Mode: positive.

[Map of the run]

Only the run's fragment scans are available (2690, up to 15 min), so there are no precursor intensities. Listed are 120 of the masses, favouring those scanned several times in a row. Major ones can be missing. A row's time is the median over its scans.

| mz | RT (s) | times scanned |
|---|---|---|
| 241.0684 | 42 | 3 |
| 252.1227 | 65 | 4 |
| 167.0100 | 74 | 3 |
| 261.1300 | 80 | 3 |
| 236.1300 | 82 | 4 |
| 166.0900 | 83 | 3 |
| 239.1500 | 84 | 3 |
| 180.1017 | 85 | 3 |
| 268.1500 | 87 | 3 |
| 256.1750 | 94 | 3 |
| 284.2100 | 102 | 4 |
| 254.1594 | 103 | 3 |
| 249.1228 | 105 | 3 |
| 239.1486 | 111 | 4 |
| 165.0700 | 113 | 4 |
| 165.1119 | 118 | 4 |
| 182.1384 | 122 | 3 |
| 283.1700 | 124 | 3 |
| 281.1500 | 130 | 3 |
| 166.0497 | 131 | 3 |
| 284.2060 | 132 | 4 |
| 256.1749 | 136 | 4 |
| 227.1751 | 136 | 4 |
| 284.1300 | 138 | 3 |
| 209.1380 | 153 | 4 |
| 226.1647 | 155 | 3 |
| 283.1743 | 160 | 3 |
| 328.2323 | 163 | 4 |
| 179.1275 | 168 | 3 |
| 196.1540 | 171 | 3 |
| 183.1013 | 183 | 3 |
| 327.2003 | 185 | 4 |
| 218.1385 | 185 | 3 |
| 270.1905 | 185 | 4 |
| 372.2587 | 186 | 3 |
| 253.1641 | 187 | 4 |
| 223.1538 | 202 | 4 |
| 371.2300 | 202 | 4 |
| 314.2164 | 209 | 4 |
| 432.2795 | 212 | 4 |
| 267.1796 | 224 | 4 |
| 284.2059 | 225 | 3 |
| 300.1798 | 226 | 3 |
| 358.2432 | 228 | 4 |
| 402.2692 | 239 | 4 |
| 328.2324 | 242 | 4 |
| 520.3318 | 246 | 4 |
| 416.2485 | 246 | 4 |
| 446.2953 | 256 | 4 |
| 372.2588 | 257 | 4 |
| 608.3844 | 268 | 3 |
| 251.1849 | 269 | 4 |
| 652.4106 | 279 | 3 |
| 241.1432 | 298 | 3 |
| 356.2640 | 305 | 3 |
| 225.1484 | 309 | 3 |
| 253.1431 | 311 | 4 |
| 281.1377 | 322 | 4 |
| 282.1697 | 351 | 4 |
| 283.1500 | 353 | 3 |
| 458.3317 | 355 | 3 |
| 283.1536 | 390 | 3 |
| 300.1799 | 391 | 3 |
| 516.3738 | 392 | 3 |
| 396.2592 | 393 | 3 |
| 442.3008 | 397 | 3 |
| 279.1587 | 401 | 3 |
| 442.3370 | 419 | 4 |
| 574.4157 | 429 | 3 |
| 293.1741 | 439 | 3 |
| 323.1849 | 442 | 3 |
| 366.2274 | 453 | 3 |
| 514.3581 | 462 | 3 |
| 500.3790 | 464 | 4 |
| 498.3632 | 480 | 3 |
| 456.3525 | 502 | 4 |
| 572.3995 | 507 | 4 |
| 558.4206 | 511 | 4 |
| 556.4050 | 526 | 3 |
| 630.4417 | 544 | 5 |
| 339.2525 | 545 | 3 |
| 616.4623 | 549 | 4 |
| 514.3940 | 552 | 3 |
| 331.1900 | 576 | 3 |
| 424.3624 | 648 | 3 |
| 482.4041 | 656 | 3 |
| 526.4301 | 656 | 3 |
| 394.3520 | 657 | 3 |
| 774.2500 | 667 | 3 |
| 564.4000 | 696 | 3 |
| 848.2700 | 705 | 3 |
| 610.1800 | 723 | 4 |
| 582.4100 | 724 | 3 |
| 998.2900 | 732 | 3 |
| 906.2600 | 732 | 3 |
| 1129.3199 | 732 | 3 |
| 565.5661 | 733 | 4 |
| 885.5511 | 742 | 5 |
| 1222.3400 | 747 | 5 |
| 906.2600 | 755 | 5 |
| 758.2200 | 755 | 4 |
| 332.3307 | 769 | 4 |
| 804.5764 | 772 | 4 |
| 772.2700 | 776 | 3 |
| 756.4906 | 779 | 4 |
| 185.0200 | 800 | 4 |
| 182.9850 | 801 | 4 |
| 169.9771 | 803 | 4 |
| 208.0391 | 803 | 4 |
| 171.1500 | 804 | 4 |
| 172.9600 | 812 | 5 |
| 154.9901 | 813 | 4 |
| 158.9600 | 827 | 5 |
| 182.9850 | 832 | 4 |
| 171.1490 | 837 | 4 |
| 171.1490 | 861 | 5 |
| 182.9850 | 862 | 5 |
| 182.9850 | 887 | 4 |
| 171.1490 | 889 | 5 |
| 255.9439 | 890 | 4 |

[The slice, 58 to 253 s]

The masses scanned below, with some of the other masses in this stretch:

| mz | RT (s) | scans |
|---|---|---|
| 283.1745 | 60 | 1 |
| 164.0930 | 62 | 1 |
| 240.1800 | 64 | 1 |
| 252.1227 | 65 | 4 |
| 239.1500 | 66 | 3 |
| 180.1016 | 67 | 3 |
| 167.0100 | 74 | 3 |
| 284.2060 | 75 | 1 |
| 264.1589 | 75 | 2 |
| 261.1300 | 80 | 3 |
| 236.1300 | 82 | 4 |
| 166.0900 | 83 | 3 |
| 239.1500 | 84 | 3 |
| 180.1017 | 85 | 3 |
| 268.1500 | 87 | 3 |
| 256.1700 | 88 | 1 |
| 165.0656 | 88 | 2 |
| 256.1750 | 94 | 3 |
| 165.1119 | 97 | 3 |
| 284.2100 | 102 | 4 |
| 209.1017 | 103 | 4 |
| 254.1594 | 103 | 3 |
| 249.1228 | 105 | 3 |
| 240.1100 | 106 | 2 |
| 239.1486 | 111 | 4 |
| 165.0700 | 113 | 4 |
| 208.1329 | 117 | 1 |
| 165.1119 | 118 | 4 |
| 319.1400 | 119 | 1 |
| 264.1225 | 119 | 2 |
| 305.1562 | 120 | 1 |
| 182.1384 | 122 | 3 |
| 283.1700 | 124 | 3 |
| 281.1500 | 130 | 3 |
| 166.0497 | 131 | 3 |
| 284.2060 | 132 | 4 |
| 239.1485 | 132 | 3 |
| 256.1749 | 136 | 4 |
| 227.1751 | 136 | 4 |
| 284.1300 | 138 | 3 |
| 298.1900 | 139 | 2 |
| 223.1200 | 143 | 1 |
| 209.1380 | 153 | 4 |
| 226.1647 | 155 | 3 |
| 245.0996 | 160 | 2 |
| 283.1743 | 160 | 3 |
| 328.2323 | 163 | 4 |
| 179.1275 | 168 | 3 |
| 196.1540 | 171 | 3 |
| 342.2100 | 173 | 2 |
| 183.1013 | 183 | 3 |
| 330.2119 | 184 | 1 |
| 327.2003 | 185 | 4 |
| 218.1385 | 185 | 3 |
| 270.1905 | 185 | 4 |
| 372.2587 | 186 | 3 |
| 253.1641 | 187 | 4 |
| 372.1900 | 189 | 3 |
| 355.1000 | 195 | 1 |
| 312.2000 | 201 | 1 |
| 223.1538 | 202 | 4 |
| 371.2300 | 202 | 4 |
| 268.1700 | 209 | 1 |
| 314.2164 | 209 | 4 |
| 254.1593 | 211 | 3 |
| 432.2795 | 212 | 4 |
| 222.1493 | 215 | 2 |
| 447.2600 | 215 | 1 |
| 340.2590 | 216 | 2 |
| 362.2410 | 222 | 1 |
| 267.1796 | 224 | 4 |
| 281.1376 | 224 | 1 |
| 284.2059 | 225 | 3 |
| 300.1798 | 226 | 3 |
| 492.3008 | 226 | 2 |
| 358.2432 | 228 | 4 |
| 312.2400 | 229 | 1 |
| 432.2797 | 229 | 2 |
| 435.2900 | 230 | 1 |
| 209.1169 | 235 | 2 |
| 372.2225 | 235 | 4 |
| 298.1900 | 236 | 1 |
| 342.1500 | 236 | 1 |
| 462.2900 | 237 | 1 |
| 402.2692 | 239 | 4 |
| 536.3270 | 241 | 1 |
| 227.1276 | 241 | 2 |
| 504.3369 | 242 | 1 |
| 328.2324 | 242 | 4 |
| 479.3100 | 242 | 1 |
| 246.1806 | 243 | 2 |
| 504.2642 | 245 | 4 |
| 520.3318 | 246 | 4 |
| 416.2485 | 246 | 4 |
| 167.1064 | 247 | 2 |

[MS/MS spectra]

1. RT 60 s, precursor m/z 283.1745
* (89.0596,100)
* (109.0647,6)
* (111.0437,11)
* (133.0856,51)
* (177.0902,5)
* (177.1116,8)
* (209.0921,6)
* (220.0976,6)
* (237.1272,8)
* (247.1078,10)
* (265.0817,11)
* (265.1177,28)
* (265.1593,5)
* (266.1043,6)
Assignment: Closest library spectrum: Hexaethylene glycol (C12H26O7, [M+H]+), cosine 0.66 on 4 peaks; too weak to name it. Ranked ion formulas (unconfirmed): C12H27O7+ 0.52. If right, neutral C12H26O7, [M+H]+. Under C12H27O7+: fragment formulas: 177.1116 C8H17O4+, 111.0437 C6H7O2+, 109.0647 C7H9O+, 89.0596 C4H9O2+.

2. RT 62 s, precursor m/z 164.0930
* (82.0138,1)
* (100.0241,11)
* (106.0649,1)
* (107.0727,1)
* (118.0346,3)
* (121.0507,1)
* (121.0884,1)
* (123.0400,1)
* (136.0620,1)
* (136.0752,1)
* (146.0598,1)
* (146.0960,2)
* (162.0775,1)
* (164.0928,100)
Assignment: The ion is C7H10N5+.

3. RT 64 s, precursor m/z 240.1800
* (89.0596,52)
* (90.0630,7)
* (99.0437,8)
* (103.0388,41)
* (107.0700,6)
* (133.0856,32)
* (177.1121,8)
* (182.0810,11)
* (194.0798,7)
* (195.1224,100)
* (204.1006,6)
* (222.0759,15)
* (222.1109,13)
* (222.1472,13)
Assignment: Ion C10H26NO5+, likely [M+NH4]+ of C10H22O5; structure open. (p = 0.90).
Fragment ions:
- 89.0596 = C4H9O2+
- 99.0437 = C5H7O2+
- 103.0388 = C4H7O3+
- 107.0700 = C4H11O3+
- 177.1121 = C8H17O4+
- 195.1224 = C8H19O5+ loss of C2H7N
Chance of each structure for C10H22O5 [M+NH4]+:
- 3,6,9,12-Tetraoxatetradecan-1-ol, CCOCCOCCOCCOCCO 0.43
- not listed 0.57

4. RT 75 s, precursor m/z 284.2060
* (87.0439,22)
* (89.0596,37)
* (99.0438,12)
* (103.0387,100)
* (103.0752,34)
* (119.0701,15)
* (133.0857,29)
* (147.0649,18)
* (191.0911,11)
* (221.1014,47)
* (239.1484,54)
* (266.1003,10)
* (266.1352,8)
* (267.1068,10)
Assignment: Ion C12H30NO6+, likely [M+NH4]+ of C12H26O6; structure open. (p = 0.88).
Fragment ions:
- 87.0439 = C4H7O2+
- 89.0596 = C4H9O2+
- 99.0438 = C5H7O2+
- 103.0387 = C4H7O3+
- 103.0752 = C5H11O2+
- 119.0701 = C5H11O3+
- 147.0649 = C6H11O4+
- 239.1484 = C10H23O6+ loss of C2H7N

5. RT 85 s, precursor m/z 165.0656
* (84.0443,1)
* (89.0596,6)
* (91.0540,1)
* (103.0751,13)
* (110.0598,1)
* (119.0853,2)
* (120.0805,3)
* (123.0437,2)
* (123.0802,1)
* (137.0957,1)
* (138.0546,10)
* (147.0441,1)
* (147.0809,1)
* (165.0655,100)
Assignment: The ion is C8H9N2O2+.

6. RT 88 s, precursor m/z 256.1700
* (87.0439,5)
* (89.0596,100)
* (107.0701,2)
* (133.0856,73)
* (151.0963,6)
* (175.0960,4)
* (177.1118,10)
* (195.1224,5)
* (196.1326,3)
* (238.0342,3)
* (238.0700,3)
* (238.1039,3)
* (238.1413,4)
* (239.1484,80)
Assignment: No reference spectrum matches. Formula: undetermined.

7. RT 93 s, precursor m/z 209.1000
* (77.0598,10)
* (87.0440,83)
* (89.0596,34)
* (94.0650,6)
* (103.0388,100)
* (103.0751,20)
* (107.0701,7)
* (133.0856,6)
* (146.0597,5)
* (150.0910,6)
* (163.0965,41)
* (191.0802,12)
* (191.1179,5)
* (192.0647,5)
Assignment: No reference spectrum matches. Formula: undetermined. Low-mass fragments fit 163.0965 C7H15O4+, 107.0701 C4H11O3+, 103.0751 C5H11O2+, 103.0388 C4H7O3+, 89.0596 C4H9O2+, 87.0440 C4H7O2+. Often a marker: 89.0596 (polyethylene glycol unit); isomers are possible.

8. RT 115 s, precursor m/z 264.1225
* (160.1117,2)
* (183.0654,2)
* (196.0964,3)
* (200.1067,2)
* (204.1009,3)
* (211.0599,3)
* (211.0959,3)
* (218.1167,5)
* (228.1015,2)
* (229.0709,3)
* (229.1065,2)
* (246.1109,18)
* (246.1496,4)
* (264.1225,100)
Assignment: The ion is C14H18NO4+.

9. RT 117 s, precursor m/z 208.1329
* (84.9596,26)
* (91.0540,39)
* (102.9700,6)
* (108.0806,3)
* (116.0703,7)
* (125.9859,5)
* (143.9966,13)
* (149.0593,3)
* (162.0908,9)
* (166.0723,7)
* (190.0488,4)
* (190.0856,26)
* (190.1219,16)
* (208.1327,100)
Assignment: The ion is C12H18NO2+.

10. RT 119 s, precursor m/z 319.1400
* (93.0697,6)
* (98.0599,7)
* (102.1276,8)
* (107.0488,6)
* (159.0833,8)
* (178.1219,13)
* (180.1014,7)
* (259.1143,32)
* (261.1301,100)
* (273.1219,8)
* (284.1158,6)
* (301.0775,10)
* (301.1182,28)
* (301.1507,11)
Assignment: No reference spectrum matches. Formula: undetermined. Neutral losses: C2H8NO4P to 178.1219. Low-mass fragments fit 107.0488 C7H7O+, 102.1276 C6H16N+, 98.0599 C5H8NO+, 93.0697 C7H9+.

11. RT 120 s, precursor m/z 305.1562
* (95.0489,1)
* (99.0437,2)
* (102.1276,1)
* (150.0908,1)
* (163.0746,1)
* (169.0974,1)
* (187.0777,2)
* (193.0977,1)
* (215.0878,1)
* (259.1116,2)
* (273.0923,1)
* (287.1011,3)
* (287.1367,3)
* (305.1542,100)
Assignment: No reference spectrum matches. Formula: undetermined. Low-mass fragments fit 150.0908 C9H12NO+, 102.1276 C6H16N+, 99.0437 C5H7O2+, 95.0489 C6H7O+.

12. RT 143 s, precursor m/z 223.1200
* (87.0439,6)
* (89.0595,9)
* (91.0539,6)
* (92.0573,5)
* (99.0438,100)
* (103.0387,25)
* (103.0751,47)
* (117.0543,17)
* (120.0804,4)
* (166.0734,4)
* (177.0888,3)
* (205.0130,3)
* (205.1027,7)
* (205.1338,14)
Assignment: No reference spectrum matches. Formula: undetermined. Low-mass fragments fit 103.0751 C5H11O2+, 91.0539 C7H7+, 89.0595 C4H9O2+, 87.0439 C4H7O2+.

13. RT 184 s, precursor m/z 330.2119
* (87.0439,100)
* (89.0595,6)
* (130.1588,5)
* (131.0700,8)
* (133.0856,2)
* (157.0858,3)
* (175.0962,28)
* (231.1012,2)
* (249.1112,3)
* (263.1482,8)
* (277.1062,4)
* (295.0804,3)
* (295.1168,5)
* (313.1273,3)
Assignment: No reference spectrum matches. Formula: undetermined. Low-mass fragments fit 89.0595 C4H9O2+, 87.0439 C4H7O2+.

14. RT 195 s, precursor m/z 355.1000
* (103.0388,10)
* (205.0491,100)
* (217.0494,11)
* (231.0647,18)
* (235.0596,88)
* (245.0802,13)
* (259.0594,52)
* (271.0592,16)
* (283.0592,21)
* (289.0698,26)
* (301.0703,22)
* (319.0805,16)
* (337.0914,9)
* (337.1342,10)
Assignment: [M+H]+ of C16H18O9; best candidate, uncertain: Biflorin, Cc1cc(=O)c2c(O)c(C3OC(CO)C(O)C(O)C3O)c(O)cc2o1. (p = 0.59).
Fragment ions:
- 103.0388 = C4H7O3+
- 205.0491 = C11H9O4+
- 217.0494 = C12H9O4+
- 231.0647 = C13H11O4+
- 235.0596 = C12H11O5+
- 245.0802 = C14H13O4+
- 259.0594 = C14H11O5+
- 271.0592 = C15H11O5+
- 283.0592 = C16H11O5+
- 289.0698 = C15H13O6+
- 301.0703 = C16H13O6+ loss of 3 H2O
- 319.0805 = C16H15O7+ loss of 2 H2O
- 337.0914 = C16H17O8+ loss of H2O
Chance of each structure for C16H18O9 [M+H]+:
- Biflorin, Cc1cc(=O)c2c(O)c(C3OC(CO)C(O)C(O)C3O)c(O)cc2o1 0.59
- Isobiflorin, Cc1cc(=O)c2c(O)cc(O)c(C3OC(CO)C(O)C(O)C3O)c2o1 0.05
- not listed 0.36

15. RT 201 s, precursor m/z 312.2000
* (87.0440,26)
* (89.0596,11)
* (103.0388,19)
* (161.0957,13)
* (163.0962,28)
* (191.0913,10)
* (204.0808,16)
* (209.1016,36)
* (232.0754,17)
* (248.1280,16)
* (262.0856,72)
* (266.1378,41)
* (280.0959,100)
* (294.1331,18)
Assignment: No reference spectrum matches. Formula: undetermined. Low-mass fragments fit 163.0962 C7H15O4+, 103.0388 C4H7O3+, 89.0596 C4H9O2+, 87.0440 C4H7O2+.

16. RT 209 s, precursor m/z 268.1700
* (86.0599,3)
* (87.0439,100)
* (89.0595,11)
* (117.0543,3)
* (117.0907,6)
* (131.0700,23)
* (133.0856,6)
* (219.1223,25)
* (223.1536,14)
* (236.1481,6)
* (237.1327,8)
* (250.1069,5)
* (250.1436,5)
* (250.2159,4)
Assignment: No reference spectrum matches. Formula: undetermined. Low-mass fragments fit 117.0907 C6H13O2+, 89.0595 C4H9O2+.

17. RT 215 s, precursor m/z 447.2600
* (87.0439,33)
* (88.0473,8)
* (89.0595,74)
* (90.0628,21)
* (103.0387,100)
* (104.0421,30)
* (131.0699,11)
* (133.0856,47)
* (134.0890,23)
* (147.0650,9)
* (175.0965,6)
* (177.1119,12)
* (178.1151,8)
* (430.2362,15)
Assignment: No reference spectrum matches. Formula: undetermined. Low-mass fragments fit 147.0650 C6H11O4+, 131.0699 C6H11O3+, 103.0387 C4H7O3+, 89.0595 C4H9O2+, 87.0439 C4H7O2+. Often a marker: 89.0595 (polyethylene glycol unit); isomers are possible.

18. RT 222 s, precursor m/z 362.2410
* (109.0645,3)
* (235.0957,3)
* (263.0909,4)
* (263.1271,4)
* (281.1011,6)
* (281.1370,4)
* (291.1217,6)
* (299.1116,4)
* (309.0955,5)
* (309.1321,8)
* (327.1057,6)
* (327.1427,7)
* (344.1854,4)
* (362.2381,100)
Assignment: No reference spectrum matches. Formula: undetermined. Low-mass fragments fit 109.0645 C7H9O+.

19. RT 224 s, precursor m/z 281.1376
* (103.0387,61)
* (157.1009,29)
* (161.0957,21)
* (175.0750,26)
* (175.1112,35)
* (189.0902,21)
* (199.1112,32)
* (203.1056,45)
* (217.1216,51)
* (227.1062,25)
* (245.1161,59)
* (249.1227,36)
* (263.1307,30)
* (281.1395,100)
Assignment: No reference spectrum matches. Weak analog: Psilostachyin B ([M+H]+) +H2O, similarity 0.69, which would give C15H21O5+. Ranked ion formulas (unconfirmed): C15H21O5+ 0.89. If right, neutral C15H20O5, [M+H]+. Under C15H21O5+: assigned product ions: 245.1161 C15H17O3+, 227.1062 C15H15O2+, 217.1216 C14H17O2+, 203.1056 C13H15O2+, 199.1112 C14H15O+, 189.0902 C12H13O2+, 175.1112 C12H15O+, 175.0750 C11H11O2+, 161.0957 C11H13O+, 157.1009 C12H13+, 103.0387 C4H7O3+. Neutral losses: 2 H2O to 245.1161, 3 H2O to 227.1062, CH2O2 + H2O to 217.1216.

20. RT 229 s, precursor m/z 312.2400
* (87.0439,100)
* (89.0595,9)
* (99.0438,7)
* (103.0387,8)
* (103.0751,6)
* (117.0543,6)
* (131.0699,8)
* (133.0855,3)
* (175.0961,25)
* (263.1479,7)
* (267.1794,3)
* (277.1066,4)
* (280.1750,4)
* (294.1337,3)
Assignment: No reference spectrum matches. Formula: undetermined. Low-mass fragments fit 103.0751 C5H11O2+, 103.0387 C4H7O3+, 99.0438 C5H7O2+, 89.0595 C4H9O2+, 87.0439 C4H7O2+.

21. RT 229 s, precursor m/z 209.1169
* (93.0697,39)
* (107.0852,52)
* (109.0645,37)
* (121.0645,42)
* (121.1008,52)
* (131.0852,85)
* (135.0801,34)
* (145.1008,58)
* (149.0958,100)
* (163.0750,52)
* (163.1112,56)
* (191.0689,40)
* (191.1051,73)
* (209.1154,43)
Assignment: Tentatively 12-hydroxyjasmonic acid, O=C(O)CC1CCC(=O)C1CC=CCCO or a related isomer (C12H18O4, [M+H-H2O]+). (p = 0.62).
Fragment ions:
- 93.0697 = C7H9+
- 107.0852 = C8H11+
- 109.0645 = C7H9O+
- 121.0645 = C8H9O+ loss of C4H8O2
- 131.0852 = C10H11+ loss of C2H6O3
- 135.0801 = C9H11O+ loss of C3H6O2
- 149.0958 = C10H13O+ loss of C2H4O2
- 163.0750 = C10H11O2+ loss of C2H6O
- 163.1112 = C11H15O+ loss of CH2O2
- 209.1154 = C12H17O3+ precursor
Chance of each structure for C12H18O4 [M+H-H2O]+:
- 12-hydroxyjasmonic acid, O=C(O)CC1CCC(=O)C1CC=CCCO 0.22
- 4'-hydroxyjasmonic acid, CC(O)C=CCC1C(=O)CCC1CC(=O)O 0.06
- not listed 0.72

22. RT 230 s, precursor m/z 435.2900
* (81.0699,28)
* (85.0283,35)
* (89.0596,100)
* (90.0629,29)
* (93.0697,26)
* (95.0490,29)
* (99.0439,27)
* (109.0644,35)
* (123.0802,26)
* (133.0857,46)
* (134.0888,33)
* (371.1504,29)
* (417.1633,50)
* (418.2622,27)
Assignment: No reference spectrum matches. Formula: undetermined. Neutral losses: NH3 to 418.2622. Low-mass fragments fit 123.0802 C8H11O+, 109.0644 C7H9O+, 99.0439 C5H7O2+, 95.0490 C6H7O+, 93.0697 C7H9+, 89.0596 C4H9O2+, 85.0283 C4H5O2+, 81.0699 C6H9+. Often a marker: 89.0596 (polyethylene glycol unit); isomers are possible.

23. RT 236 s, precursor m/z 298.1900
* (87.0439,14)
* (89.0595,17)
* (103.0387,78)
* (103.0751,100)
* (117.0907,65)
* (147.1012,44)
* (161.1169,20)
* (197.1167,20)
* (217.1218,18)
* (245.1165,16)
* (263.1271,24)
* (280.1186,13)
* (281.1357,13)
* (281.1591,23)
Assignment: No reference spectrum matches. Formula: undetermined. Low-mass fragments fit 161.1169 C8H17O3+, 147.1012 C7H15O3+, 117.0907 C6H13O2+, 103.0751 C5H11O2+, 89.0595 C4H9O2+, 87.0439 C4H7O2+. Often a marker: 89.0595 (polyethylene glycol unit); isomers are possible.

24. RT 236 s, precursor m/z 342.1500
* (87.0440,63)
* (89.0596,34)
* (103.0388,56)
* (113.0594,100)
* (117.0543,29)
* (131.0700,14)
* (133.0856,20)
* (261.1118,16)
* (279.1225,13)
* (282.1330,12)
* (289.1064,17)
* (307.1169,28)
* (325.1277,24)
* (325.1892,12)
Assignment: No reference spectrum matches. Ranked ion formulas (unconfirmed): C11H24N3O9+ 0.08. Low-mass fragments fit 131.0700 C6H11O3+, 117.0543 C5H9O3+, 113.0594 C6H9O2+, 103.0388 C4H7O3+, 89.0596 C4H9O2+, 87.0440 C4H7O2+. Often a marker: 89.0596 (polyethylene glycol unit); isomers are possible.

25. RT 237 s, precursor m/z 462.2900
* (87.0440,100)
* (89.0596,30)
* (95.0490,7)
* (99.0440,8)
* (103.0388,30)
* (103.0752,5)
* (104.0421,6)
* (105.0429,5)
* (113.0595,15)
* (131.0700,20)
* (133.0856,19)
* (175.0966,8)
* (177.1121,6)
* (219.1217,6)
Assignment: Ion C19H44NO11+, likely [M+NH4]+ of C19H40O11; structure open. (p = 0.72). Likely class: Organooxygen compounds.
Fragment ions:
- 87.0440 = C4H7O2+
- 89.0596 = C4H9O2+
- 95.0490 = C6H7O+
- 99.0440 = C5H7O2+
- 103.0388 = C4H7O3+
- 103.0752 = C5H11O2+
- 113.0595 = C6H9O2+
- 131.0700 = C6H11O3+
- 175.0966 = C8H15O4+
- 177.1121 = C8H17O4+
- 219.1217 = C10H19O5+
Chance of each structure for C19H40O11 [M+NH4]+:
- COC(O)COCCOCCOCCOCCOCCOCCOCCOCCO 0.18
- OCCOCCOCCOCCOCCOCCOCCOCCOCCOCO 0.05
- not listed 0.77

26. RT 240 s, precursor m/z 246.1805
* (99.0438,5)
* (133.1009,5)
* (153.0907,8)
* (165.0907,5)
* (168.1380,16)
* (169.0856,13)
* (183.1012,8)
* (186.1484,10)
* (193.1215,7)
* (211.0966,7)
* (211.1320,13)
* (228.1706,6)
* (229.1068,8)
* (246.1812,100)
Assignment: Ion C11H24N3O3+, likely [M+H]+ of C11H23N3O3; structure open. This scan alone may not settle the call. (p = 0.71).
Fragment ions:
- 99.0438 = C5H7O2+
- 153.0907 = C9H13O2+
- 168.1380 = C10H18NO+ loss of CH6N2O2
- 186.1484 = C10H20NO2+ loss of CH4N2O
- 228.1706 = C11H22N3O2+ loss of H2O
- 246.1812 = C11H24N3O3+ precursor

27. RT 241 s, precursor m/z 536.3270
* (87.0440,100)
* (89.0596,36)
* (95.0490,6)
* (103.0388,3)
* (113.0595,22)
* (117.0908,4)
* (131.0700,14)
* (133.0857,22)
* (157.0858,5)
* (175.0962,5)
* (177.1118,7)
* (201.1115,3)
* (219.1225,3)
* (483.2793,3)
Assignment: Ion C22H50NO13+, likely [M+NH4]+ of C22H46O13; structure open. (p = 0.84).
Fragment ions:
- 87.0440 = C4H7O2+
- 89.0596 = C4H9O2+
- 95.0490 = C6H7O+
- 113.0595 = C6H9O2+
- 131.0700 = C6H11O3+
- 157.0858 = C8H13O3+
- 175.0962 = C8H15O4+
- 177.1118 = C8H17O4+

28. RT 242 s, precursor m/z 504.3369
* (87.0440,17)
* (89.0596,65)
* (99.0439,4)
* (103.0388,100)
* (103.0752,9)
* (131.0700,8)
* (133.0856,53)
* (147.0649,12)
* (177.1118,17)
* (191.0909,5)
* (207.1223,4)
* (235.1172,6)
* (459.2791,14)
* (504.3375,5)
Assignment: Ion C22H50NO11+, likely [M+NH4]+ of C22H46O11; structure open. (p = 0.76).
Fragment ions:
- 87.0440 = C4H7O2+
- 89.0596 = C4H9O2+
- 103.0388 = C4H7O3+
- 103.0752 = C5H11O2+
- 131.0700 = C6H11O3+
- 147.0649 = C6H11O4+
- 177.1118 = C8H17O4+
- 191.0909 = C8H15O5+
- 235.1172 = C10H19O6+
- 459.2791 = C20H43O11+ loss of C2H7N
- 504.3375 = C22H50NO11+ precursor

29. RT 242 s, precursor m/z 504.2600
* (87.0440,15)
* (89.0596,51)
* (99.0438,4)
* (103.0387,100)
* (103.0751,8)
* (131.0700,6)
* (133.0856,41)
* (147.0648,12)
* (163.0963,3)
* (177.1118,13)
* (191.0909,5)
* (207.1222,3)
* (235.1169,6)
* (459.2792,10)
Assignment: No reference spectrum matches. Ranked ion formulas (unconfirmed): C27H38NO8+ 0.22. Low-mass fragments fit 147.0648 C6H11O4+, 131.0700 C6H11O3+, 103.0751 C5H11O2+, 103.0387 C4H7O3+, 89.0596 C4H9O2+, 87.0440 C4H7O2+. Often a marker: 89.0596 (polyethylene glycol unit); isomers are possible.

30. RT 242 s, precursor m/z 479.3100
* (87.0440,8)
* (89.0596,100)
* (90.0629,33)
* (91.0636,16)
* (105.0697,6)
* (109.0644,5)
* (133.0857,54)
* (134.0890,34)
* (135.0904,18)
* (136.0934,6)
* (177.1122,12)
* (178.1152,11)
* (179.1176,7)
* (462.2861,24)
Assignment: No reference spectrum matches. Formula: undetermined. Low-mass fragments fit 105.0697 C8H9+, 89.0596 C4H9O2+, 87.0440 C4H7O2+. Often a marker: 89.0596 (polyethylene glycol unit); isomers are possible.

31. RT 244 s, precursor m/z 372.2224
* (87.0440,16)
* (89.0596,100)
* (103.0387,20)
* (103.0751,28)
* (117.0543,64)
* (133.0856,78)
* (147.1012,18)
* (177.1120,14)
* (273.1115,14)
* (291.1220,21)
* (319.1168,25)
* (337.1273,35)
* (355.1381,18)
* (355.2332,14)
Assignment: Tentatively COC(=O)COCCOCCOCCOCCOCCOCCO or a related isomer (C15H30O9, [M+NH4]+). (p = 0.51). Likely class: Carboxylic acids and derivatives.
Fragment ions:
- 87.0440 = C4H7O2+
- 89.0596 = C4H9O2+
- 103.0387 = C4H7O3+
- 103.0751 = C5H11O2+
- 117.0543 = C5H9O3+
- 147.1012 = C7H15O3+
- 177.1120 = C8H17O4+
Chance of each structure for C15H30O9 [M+NH4]+:
- COC(=O)COCCOCCOCCOCCOCCOCCO 0.16
- O=C(O)CCOCCOCCOCCOCCOCCOCCO 0.04
- not listed 0.80

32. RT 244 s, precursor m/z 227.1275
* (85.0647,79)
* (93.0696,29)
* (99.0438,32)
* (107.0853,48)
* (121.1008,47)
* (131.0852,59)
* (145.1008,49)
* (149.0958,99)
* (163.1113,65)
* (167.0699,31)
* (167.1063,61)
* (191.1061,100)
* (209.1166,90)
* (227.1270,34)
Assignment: [M+H]+ of C12H18O4, probably 12-hydroxyjasmonic acid, O=C(O)CC1CCC(=O)C1CC=CCCO. (p = 0.83).
Fragment ions:
- 85.0647 = C5H9O+ (*CC=CCCO)
- 93.0696 = C7H9+
- 99.0438 = C5H7O2+
- 107.0853 = C8H11+
- 131.0852 = C10H11+
- 149.0958 = C10H13O+ loss of C2H6O3
- 163.1113 = C11H15O+ loss of CH2O2 + H2O
- 167.0699 = C9H11O3+ loss of C3H8O
- 167.1063 = C10H15O2+ (*C1CCC(=O)C1CC=CCCO)
- 191.1061 = C12H15O2+ loss of 2 H2O
- 209.1166 = C12H17O3+ loss of H2O
- 227.1270 = C12H19O4+ precursor
Chance of each structure for C12H18O4 [M+H]+:
- 12-hydroxyjasmonic acid, O=C(O)CC1CCC(=O)C1CC=CCCO 0.83
- 5-[2-(5-acetyloxolan-2-yl)ethyl]oxolan-2-one, CC(=O)C1CCC(CCC2CCC(=O)O2)O1 0.03
- not listed 0.14

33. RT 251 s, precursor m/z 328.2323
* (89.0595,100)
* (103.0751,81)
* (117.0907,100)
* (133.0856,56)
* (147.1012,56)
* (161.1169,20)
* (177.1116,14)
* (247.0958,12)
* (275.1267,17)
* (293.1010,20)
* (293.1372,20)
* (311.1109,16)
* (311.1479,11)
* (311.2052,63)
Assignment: Tentative composition C14H34NO7+. (p = 0.75).
Fragment ions:
- 89.0595 = C4H9O2+
- 103.0751 = C5H11O2+
- 117.0907 = C6H13O2+
- 147.1012 = C7H15O3+
- 161.1169 = C8H17O3+
- 177.1116 = C8H17O4+
- 311.2052 = C14H31O7+ loss of NH3
Chance of each structure for C14H30O7 [M+NH4]+:
- COCCOCCOCCOCCOCCOCCOC 0.29
- CCOCCOCCOCCOCCOCCOCCO 0.05
- not listed 0.66

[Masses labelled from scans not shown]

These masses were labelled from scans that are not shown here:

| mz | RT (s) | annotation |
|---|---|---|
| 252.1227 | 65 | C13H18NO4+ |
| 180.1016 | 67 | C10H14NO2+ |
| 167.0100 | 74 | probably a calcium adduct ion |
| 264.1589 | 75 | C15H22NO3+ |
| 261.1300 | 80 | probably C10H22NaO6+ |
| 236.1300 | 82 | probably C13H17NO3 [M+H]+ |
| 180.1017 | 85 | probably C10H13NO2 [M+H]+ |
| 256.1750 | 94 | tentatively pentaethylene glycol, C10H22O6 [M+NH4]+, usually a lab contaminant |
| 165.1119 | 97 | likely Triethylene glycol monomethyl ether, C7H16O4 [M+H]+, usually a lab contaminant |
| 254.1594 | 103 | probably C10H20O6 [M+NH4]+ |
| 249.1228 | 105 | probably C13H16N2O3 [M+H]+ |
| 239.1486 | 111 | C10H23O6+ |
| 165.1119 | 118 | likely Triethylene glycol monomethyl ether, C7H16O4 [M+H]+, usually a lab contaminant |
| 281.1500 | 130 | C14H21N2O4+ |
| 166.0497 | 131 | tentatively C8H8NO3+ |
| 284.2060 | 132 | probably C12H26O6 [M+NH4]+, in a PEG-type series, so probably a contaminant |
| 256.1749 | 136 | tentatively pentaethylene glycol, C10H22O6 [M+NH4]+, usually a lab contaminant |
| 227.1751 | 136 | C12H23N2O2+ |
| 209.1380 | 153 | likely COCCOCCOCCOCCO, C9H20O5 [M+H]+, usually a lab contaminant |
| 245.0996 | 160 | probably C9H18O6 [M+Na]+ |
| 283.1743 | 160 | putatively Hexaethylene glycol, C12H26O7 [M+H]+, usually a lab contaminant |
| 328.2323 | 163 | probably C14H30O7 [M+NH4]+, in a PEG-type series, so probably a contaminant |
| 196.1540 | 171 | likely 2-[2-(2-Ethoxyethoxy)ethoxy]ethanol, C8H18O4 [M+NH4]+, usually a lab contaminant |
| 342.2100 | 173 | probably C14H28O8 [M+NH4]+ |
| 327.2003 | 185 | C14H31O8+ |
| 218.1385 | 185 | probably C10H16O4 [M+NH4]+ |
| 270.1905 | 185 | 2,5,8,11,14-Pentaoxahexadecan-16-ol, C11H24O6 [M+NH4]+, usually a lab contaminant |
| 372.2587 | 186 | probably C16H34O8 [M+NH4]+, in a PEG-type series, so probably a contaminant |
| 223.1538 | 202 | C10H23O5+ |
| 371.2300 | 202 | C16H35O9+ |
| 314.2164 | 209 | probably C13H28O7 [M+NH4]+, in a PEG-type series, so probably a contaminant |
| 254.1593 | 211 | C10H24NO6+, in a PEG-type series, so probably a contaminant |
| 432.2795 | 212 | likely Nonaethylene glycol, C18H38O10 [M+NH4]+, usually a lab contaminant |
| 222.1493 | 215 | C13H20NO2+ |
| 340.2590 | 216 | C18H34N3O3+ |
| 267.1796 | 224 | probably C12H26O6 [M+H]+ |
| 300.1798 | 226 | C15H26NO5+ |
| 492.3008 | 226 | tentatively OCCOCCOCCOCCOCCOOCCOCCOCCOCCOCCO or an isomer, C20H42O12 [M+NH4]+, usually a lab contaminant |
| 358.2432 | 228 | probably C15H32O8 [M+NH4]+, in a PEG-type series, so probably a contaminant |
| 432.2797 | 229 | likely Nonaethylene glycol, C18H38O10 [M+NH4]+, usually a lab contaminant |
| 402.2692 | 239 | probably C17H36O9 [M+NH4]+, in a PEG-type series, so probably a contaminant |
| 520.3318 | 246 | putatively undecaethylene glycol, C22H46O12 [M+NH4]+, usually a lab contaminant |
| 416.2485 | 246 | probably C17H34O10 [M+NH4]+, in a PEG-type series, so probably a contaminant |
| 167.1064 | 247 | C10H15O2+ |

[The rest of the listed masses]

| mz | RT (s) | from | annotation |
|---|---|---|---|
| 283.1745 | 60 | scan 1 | no label |
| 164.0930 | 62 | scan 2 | probably C7H10N5+ |
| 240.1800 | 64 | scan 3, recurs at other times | probably C10H22O5 [M+NH4]+ (perhaps background, or a peak's tail) |
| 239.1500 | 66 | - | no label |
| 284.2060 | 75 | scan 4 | probably C12H26O6 [M+NH4]+ |
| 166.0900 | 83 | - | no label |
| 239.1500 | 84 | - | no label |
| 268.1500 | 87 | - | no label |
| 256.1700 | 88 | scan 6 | no label |
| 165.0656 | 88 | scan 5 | probably C8H9N2O2+ |
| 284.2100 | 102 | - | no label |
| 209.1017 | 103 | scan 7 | no label |
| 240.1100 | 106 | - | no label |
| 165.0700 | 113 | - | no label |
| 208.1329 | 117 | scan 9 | probably C12H18NO2+ |
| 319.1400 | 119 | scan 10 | no label |
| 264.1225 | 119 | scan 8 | probably C14H18NO4+ |
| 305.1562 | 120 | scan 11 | no label |
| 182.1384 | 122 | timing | probably [M+NH4]+ of the molecule that gives 165.1119 (likely Triethylene glycol monomethyl ether), usually a lab contaminant |
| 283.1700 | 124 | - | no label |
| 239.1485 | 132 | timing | probably [M+H]+ of the molecule that gives 256.1749 (tentatively pentaethylene glycol), usually a lab contaminant |
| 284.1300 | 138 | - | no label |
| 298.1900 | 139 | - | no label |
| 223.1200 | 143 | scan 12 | no label |
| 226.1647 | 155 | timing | probably [M+NH4]+ of the molecule that gives 209.1380 (likely COCCOCCOCCOCCO), usually a lab contaminant |
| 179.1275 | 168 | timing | probably [M+H]+ of the molecule that gives 196.1540 (likely 2-[2-(2-Ethoxyethoxy)ethoxy]ethanol), usually a lab contaminant |
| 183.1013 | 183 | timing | probably [M+H-H2O]+ of the molecule that gives 218.1385 (C10H16O4) |
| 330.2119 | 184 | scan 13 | no label |
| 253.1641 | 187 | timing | probably [M+H]+ of the molecule that gives 270.1905 (2,5,8,11,14-Pentaoxahexadecan-16-ol), usually a lab contaminant |
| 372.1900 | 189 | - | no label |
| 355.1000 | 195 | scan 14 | tentatively Biflorin, C16H18O9 [M+H]+ |
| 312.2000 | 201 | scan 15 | no label |
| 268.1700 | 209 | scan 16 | no label |
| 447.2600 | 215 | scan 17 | no label |
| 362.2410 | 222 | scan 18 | no label |
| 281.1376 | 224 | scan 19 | no label |
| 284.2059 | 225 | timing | probably [M+NH4]+ of the molecule that gives 267.1796 (C12H26O6) |
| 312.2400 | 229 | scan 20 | no label |
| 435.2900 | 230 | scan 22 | no label |
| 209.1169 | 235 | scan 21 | tentatively 12-hydroxyjasmonic acid or an isomer, C12H18O4 [M+H-H2O]+ |
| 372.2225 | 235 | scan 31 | tentatively COC(=O)COCCOCCOCCOCCOCCOCCO or an isomer, C15H30O9 [M+NH4]+, usually a lab contaminant |
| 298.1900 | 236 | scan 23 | no label |
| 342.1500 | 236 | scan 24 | no label |
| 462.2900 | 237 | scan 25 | probably C19H40O11 [M+NH4]+ |
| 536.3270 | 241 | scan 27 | probably C22H46O13 [M+NH4]+, in a PEG-type series, so probably a contaminant |
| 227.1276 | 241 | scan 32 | likely 12-hydroxyjasmonic acid, C12H18O4 [M+H]+ |
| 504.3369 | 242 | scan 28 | probably C22H46O11 [M+NH4]+, in a PEG-type series, so probably a contaminant |
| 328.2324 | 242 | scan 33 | tentatively C14H34NO7+, in a PEG-type series, so probably a contaminant |
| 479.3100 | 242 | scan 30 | no label |
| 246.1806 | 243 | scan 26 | probably C11H23N3O3 [M+H]+ |
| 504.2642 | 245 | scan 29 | no label |

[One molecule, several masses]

- At 118 s, 2 masses probably come from one molecule, likely Triethylene glycol monomethyl ether (C7H16O4), usually a lab contaminant: 165.1119 [M+H]+ and 182.1384 [M+NH4]+.
- At 136 s, 2 masses probably come from one molecule, tentatively pentaethylene glycol (C10H22O6), usually a lab contaminant: 256.1749 [M+NH4]+ and 239.1485 [M+H]+.
- At 153 s, 2 masses probably come from one molecule, likely COCCOCCOCCOCCO (C9H20O5), usually a lab contaminant: 209.1380 [M+H]+ and 226.1647 [M+NH4]+.
- At 171 s, 2 masses probably come from one molecule, likely 2-[2-(2-Ethoxyethoxy)ethoxy]ethanol (C8H18O4), usually a lab contaminant: 196.1540 [M+NH4]+ and 179.1275 [M+H]+.
- At 185 s, 2 masses probably come from one molecule, C10H16O4: 218.1385 [M+NH4]+ and 183.1013 [M+H-H2O]+.
- At 185 s, 2 masses probably come from one molecule, 2,5,8,11,14-Pentaoxahexadecan-16-ol (C11H24O6), usually a lab contaminant: 270.1905 [M+NH4]+ and 253.1641 [M+H]+.
- At 224 s, 2 masses probably come from one molecule, C12H26O6: 267.1796 [M+H]+ and 284.2059 [M+NH4]+.